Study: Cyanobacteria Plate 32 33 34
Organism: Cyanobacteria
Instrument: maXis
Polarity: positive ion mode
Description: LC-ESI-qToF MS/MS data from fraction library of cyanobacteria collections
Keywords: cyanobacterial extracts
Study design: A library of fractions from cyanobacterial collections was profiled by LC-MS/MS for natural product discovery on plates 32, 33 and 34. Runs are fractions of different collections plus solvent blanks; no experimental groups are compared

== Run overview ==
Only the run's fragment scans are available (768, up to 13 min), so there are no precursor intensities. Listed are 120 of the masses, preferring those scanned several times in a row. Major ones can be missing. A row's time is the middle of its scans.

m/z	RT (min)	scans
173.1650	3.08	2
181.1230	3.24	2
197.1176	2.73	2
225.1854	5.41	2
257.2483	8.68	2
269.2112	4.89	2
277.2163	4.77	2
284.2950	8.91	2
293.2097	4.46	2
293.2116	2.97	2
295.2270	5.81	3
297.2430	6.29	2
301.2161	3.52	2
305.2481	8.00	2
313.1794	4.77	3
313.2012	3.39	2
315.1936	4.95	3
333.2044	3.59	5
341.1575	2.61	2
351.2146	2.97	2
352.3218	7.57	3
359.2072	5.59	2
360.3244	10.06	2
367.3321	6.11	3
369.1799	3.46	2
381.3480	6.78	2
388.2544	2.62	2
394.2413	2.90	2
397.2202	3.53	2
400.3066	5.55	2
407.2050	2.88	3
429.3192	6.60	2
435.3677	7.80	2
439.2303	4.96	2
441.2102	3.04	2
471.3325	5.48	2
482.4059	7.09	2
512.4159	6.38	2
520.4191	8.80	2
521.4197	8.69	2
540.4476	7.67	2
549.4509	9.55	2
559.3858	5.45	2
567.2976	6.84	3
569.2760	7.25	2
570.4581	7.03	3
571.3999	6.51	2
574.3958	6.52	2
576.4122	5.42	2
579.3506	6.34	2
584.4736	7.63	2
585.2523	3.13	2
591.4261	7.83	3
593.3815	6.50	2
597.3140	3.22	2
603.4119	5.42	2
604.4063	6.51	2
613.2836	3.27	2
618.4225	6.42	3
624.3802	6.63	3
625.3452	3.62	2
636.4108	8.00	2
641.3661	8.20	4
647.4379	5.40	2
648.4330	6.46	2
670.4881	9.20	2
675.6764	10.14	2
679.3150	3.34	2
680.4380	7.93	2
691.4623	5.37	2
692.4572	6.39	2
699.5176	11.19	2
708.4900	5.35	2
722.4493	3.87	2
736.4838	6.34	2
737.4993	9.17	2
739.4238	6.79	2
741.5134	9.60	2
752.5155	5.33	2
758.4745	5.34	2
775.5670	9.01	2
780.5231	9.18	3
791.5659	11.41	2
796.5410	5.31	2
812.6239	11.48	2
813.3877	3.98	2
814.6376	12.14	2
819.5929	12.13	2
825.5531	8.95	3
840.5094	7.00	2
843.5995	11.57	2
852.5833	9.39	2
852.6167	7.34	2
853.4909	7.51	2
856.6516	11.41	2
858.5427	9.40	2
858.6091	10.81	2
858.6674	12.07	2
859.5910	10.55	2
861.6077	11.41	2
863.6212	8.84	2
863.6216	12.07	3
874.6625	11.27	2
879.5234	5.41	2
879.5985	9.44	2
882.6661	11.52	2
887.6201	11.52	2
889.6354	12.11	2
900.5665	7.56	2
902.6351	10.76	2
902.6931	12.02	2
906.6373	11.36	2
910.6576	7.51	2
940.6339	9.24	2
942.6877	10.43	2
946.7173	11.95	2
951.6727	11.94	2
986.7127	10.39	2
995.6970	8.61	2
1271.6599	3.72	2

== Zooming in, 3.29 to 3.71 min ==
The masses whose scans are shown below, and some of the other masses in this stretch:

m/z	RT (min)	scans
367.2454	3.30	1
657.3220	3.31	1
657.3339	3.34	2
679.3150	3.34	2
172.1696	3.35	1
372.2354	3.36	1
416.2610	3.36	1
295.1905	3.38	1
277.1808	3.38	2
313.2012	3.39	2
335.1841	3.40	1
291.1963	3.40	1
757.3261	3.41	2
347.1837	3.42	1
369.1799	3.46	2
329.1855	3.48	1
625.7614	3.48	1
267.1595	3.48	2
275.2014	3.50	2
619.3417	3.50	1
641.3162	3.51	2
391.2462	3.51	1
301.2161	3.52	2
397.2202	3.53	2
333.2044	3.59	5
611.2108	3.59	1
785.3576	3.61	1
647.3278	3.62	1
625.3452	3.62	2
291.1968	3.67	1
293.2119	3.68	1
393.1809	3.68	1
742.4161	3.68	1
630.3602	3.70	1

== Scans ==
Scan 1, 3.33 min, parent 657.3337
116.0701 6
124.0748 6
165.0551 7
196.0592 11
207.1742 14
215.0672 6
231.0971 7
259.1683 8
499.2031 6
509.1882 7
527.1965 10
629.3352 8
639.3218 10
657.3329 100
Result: Losses from the precursor: H2O to 639.3218, CO to 629.3352. Small ions: 116.0701 C5H10NO2+. No formula scored well. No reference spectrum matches.

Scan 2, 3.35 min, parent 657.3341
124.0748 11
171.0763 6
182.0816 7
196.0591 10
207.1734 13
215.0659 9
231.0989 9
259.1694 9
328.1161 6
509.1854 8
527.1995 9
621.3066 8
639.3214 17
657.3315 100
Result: C39H46FN2O6+ fits the precursor's mass; [M+H]+ of C39H45FN2O6. Structure not assigned.
Peak formulas, by exact mass:
- 124.0748 C7H10NO+
- 196.0591 C9H10NO4+
- 207.1734 C14H23O+
- 328.1161 C18H18NO5+
- 509.1854 C31H27NO6+•
- 527.1995 C31H28FN2O5+
- 621.3066 C39H43NO6+•
- 639.3214 C39H44FN2O5+ loss of H2O
- 657.3315 C39H46FN2O6+ precursor

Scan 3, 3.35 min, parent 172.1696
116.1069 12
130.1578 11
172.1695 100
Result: C10H22NO+; most likely C10H21NO as [M+H]+. No structure assigned. Estimated probability 0.99.
Possible structures for C10H21NO [M+H]+ (probability):
- 39% N,N-Dibutylacetamide, CCCCN(CCCC)C(C)=O
- 61% none of these
Peak formulas, by exact mass:
- 116.1069 C6H14NO+ loss of C4H8
- 172.1695 C10H22NO+ precursor

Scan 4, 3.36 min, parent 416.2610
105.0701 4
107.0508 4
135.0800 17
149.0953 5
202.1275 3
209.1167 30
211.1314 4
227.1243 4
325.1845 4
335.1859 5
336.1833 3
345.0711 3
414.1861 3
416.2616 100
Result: Small ions: 105.0701 C8H9+. No formula scored well. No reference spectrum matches.

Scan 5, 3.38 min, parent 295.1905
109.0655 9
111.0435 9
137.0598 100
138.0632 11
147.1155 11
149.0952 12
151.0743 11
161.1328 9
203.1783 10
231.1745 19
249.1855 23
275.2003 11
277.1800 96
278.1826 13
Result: C17H27O4+; most likely C17H26O4 as [M+H]+. No structure assigned. Estimated probability 0.73.
Peak formulas, by exact mass:
- 109.0655 C7H9O+
- 111.0435 C6H7O2+
- 137.0598 C8H9O2+
- 149.0952 C10H13O+
- 151.0743 C9H11O2+
- 161.1328 C12H17+
- 203.1783 C15H23+ loss of C2H4O4
- 231.1745 C16H23O+ loss of CH2O2 + H2O
- 249.1855 C16H25O2+ loss of CH2O2
- 277.1800 C17H25O3+ loss of H2O

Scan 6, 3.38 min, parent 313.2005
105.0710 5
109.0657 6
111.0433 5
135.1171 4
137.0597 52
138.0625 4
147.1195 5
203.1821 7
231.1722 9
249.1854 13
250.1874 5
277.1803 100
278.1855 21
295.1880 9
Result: C17H29O5+; most likely C17H28O5 as [M+H]+. No structure assigned. Estimated probability 0.87.
Possible structures for C17H28O5 [M+H]+ (probability):
- 45% 11-(2-hydroxy-3,4-dimethyl-5-oxofuran-2-yl)undecanoic acid, CC1=C(C)C(O)(CCCCCCCCCCC(=O)O)OC1=O
- 55% none of these
Peak formulas, by exact mass:
- 109.0657 C7H9O+
- 111.0433 C6H7O2+
- 137.0597 C8H9O2+
- 249.1854 C16H25O2+ loss of CH2O2 + H2O
- 277.1803 C17H25O3+ loss of 2 H2O

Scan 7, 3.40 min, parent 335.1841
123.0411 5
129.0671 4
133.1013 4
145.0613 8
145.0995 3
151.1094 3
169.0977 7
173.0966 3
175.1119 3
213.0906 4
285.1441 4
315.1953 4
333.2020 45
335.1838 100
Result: Elutes with scan 6, and together they fit one molecule, C17H28O5, as [M+H]+ there and [M+Na]+ here. That would make the ion C17H28NaO5+.

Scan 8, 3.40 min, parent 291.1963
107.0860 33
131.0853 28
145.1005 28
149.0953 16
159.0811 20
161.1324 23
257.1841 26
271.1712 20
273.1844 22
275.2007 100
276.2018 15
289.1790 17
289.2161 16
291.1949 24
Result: Ion formula C18H27O3+; adduct and structure open. Estimated probability 0.99.
Peak formulas, by exact mass:
- 107.0860 C8H11+
- 131.0853 C10H11+
- 145.1005 C11H13+
- 149.0953 C10H13O+
- 159.0811 C11H11O+
- 161.1324 C12H17+
- 273.1844 C18H25O2+ loss of H2O
- 291.1949 C18H27O3+ precursor

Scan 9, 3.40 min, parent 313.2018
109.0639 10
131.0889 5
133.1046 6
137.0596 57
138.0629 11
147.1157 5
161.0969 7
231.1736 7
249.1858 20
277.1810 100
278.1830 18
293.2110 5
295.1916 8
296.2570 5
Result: C17H29O5+; most likely C17H28O5 as [M+H]+. No structure assigned. Estimated probability 0.86.
Possible structures for C17H28O5 [M+H]+ (probability):
- 45% 11-(2-hydroxy-3,4-dimethyl-5-oxofuran-2-yl)undecanoic acid, CC1=C(C)C(O)(CCCCCCCCCCC(=O)O)OC1=O
- 55% none of these
Peak formulas, by exact mass:
- 109.0639 C7H9O+
- 137.0596 C8H9O2+
- 147.1157 C11H15+
- 161.0969 C11H13O+
- 231.1736 C16H23O+
- 249.1858 C16H25O2+ loss of CH2O2 + H2O
- 277.1810 C17H25O3+ loss of 2 H2O
- 295.1916 C17H27O4+ loss of H2O

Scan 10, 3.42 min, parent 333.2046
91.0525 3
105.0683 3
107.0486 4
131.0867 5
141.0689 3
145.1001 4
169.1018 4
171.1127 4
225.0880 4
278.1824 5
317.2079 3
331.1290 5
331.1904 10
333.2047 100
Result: Best ion formula, uncertain: C20H29O4+. A better scan would help confirm this.

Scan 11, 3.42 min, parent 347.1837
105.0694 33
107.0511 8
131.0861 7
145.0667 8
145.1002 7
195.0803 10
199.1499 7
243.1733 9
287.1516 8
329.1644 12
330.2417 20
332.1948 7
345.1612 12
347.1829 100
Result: Best ion formula, uncertain: C18H28NaO5+. Another ion of the same compound would help confirm this.

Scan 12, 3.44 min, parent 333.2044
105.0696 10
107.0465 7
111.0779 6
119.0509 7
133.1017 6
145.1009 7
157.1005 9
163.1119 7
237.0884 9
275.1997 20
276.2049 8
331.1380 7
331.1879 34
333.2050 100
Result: Best ion formula, uncertain: C20H29O4+. A better scan would help confirm this.

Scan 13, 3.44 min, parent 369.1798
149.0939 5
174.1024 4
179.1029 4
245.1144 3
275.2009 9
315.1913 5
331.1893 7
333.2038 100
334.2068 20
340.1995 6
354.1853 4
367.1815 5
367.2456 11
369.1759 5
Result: Best ion formula, uncertain: C18H31ClNaO4+. A better scan would help confirm this. Estimated probability 0.81.
Possible structures for C18H31ClO4 [M+Na]+ (probability):
- 14% 4-chloro-2,7-bis(3-methylbutyl)oct-4-enedioic acid, CC(C)CCC(CC=C(Cl)CC(CCC(C)C)C(=O)O)C(=O)O
- 4% diethyl 2-chloro-2,7-dipropyloct-4-enedioate, CCCC(CC=CCC(Cl)(CCC)C(=O)OCC)C(=O)OCC
- 82% none of these
Peak formulas, by exact mass:
- 149.0939 C8H14NaO+
- 275.2009 C18H27O2+
- 333.2038 C18H30NaO4+ loss of HCl
- 369.1759 C18H31ClNaO4+ precursor

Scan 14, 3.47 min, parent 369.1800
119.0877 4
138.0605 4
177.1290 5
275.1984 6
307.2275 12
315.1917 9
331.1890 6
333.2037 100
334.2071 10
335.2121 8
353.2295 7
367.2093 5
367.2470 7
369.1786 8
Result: Best ion formula, uncertain: C18H31ClNaO4+. Estimated probability 0.83.
Possible structures for C18H31ClO4 [M+Na]+ (probability):
- 20% 4-chloro-2,7-bis(3-methylbutyl)oct-4-enedioic acid, CC(C)CCC(CC=C(Cl)CC(CCC(C)C)C(=O)O)C(=O)O
- 6% diethyl 2-chloro-2,7-dipropyloct-4-enedioate, CCCC(CC=CCC(Cl)(CCC)C(=O)OCC)C(=O)OCC
- 74% none of these
Peak formulas, by exact mass:
- 275.1984 C16H28NaO2+ loss of C2H3ClO2
- 333.2037 C18H30NaO4+ loss of HCl
- 369.1786 C18H31ClNaO4+ precursor

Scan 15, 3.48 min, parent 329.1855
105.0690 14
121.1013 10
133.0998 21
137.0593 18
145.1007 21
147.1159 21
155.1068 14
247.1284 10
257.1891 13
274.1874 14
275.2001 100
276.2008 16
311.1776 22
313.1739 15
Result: Small ions: 145.1007 C11H13+, 121.1013 C9H13+. No formula scored well. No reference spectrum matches.

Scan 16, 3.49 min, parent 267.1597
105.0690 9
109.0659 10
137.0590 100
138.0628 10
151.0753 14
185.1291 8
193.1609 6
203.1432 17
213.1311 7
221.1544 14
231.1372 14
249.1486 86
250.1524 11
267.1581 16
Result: Ion formula C15H23O4+; adduct and structure open. Estimated probability 1.00.
Peak formulas, by exact mass:
- 105.0690 C8H9+
- 137.0590 C8H9O2+
- 151.0753 C9H11O2+
- 203.1432 C14H19O+ loss of CH2O2 + H2O
- 221.1544 C14H21O2+ loss of CH2O2
- 231.1372 C15H19O2+ loss of 2 H2O
- 249.1486 C15H21O3+ loss of H2O
- 267.1581 C15H23O4+ precursor

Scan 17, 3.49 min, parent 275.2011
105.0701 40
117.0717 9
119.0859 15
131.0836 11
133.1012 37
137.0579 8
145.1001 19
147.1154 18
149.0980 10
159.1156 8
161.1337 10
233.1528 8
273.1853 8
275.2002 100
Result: Ion formula C18H27O2+; adduct and structure open.

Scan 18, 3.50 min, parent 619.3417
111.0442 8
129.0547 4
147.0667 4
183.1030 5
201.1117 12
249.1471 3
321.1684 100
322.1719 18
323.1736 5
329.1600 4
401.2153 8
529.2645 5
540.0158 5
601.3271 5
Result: Best ion formula, uncertain: C32H52NaO10+. Estimated probability 0.75.
Peak formulas, by exact mass:
- 111.0442 C6H7O2+
- 129.0547 C6H9O3+
- 201.1117 C10H17O4+
- 329.1600 C16H25O7+

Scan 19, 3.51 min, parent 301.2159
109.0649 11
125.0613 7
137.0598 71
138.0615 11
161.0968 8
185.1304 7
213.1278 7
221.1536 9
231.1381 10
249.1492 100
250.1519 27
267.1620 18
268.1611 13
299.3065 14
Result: No formula scored well. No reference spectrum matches.

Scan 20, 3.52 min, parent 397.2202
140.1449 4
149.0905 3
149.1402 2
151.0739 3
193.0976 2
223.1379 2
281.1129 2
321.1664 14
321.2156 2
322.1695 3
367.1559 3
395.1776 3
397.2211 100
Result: Ion formula C19H34NaO7+; adduct and structure open. Another ion of the same compound would help confirm this.

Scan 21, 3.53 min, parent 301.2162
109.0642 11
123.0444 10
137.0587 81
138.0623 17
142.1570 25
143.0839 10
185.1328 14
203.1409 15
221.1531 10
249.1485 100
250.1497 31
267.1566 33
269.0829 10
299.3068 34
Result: Best ion formula, uncertain: C20H29O2+. Another ion of the same compound would help confirm this. Some main peaks are unassigned, so the spectrum may be mixed.

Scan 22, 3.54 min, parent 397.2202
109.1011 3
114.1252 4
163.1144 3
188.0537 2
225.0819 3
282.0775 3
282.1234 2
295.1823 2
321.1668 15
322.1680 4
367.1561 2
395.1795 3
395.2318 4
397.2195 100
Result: Ion formula C19H34NaO7+; adduct and structure open. Another ion of the same compound would help confirm this.

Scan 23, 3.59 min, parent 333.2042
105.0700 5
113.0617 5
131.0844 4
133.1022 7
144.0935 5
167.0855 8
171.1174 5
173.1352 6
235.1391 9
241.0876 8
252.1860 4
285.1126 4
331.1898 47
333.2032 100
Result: Best ion formula, uncertain: C18H30NaO4+. A better scan would help confirm this.

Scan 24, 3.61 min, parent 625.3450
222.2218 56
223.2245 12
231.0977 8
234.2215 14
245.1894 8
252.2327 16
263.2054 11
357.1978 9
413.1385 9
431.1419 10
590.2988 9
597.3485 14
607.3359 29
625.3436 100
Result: Best ion formula, uncertain: C30H49N4O10+. Estimated probability 0.61.
Peak formulas, by exact mass:
- 222.2218 C15H28N+
- 231.0977 C9H15N2O5+
- 234.2215 C16H28N+
- 245.1894 C17H25O+
- 252.2327 C16H30NO+
- 357.1978 C12H29N4O8+
- 431.1419 C16H23N4O10+
- 597.3485 C29H49N4O9+ loss of CO
- 607.3359 C30H47N4O9+ loss of H2O

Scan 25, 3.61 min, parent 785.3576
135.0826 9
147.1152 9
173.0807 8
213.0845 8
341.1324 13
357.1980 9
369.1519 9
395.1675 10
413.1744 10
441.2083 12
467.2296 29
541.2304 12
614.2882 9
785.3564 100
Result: No formula scored well. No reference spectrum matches.

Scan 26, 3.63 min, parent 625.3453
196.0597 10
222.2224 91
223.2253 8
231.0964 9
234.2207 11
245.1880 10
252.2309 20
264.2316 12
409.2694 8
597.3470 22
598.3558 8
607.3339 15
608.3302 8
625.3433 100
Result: Best ion formula, uncertain: C30H49N4O10+. Estimated probability 0.61.
Peak formulas, by exact mass:
- 196.0597 C9H10NO4+
- 222.2224 C15H28N+
- 231.0964 C9H15N2O5+
- 234.2207 C16H28N+
- 245.1880 C15H23N3+•
- 264.2316 C17H30NO+
- 409.2694 C22H37N2O5+
- 597.3470 C29H49N4O9+ loss of CO
- 607.3339 C30H47N4O9+ loss of H2O
- 625.3433 C30H49N4O10+ precursor

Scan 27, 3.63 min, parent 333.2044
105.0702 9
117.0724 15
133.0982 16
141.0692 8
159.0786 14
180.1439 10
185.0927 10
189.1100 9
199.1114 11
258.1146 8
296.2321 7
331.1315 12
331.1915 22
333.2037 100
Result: Best ion formula, uncertain: C18H30NaO4+. A better scan would help confirm this.

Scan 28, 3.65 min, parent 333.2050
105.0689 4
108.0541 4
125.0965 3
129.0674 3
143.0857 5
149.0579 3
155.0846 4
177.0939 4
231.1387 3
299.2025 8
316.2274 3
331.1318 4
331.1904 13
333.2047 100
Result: Best ion formula, uncertain: C20H29O4+.

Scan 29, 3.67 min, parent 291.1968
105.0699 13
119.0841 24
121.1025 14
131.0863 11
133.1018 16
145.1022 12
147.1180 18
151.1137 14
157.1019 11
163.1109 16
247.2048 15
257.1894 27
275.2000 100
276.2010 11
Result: Ion formula C18H27O3+; adduct and structure open.

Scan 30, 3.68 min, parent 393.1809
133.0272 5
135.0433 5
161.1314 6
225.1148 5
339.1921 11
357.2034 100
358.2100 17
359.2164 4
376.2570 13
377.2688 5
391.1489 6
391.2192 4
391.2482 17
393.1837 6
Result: Best ion formula, uncertain: C20H31ClNaO4+. Estimated probability 0.79.
Peak formulas, by exact mass:
- 135.0433 C8H7O2+
- 161.1314 C12H17+
- 357.2034 C20H30NaO4+ loss of HCl
- 358.2100 C20H31NaO4+•
- 393.1837 C20H31ClNaO4+ precursor

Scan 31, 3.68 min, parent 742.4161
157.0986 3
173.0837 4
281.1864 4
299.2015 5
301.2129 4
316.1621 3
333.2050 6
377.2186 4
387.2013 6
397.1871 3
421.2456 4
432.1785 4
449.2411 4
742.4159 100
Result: Best ion formula, uncertain: C40H57N5NaO7+. Estimated probability 0.80.
Peak formulas, by exact mass:
- 173.0837 C11H11NO+•
- 299.2015 C20H27O2+
- 742.4159 C40H57N5NaO7+ precursor

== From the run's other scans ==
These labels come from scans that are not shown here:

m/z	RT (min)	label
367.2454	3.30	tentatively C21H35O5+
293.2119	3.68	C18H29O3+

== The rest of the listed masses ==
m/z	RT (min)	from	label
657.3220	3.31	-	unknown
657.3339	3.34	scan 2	probably C39H45FN2O6 [M+H]+
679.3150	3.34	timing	probably [M+Na]+ of the molecule that gives 657.3339 (C39H45FN2O6)
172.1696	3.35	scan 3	probably C10H21NO [M+H]+
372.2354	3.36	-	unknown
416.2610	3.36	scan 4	unknown
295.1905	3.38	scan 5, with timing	probably [M+H-H2O]+ of the molecule that gives 313.2012 (C17H28O5)
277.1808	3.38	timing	probably [M+H-2H2O]+ of the molecule that gives 313.2012 (C17H28O5)
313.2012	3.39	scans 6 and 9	probably C17H28O5 [M+H]+
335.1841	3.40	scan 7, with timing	probably [M+Na]+ of the molecule that gives 313.2012 (C17H28O5)
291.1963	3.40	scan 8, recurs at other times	C18H27O3+ (perhaps background, or a peak's tail)
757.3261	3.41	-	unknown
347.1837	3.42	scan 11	tentatively C18H28NaO5+
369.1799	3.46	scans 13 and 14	tentatively C18H31ClNaO4+
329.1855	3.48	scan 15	unknown
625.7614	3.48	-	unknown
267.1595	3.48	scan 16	C15H23O4+
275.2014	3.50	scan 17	probably C18H27O2+
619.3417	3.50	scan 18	tentatively C32H52NaO10+
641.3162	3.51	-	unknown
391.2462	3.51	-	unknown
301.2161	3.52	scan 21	tentatively C20H29O2+ (the spectrum may be mixed)
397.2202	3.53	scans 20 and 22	probably C19H34NaO7+
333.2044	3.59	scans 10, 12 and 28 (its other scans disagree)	tentatively C20H29O4+
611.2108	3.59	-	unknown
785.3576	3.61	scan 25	unknown
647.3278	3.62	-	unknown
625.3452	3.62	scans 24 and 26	tentatively C30H49N4O10+
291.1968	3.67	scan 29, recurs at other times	probably C18H27O3+ (perhaps background, or a peak's tail)
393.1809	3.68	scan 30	tentatively C20H31ClNaO4+
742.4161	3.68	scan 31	tentatively C40H57N5NaO7+
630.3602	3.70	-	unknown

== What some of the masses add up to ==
- At 3.34 min, 2 masses probably come from one molecule, C39H45FN2O6: 657.3339 [M+H]+ and 679.3150 [M+Na]+.
- At 3.39 min, 4 masses probably come from one molecule, C17H28O5: 313.2012 [M+H]+, 335.1841 [M+Na]+, 295.1905 [M+H-H2O]+ and 277.1808 [M+H-2H2O]+.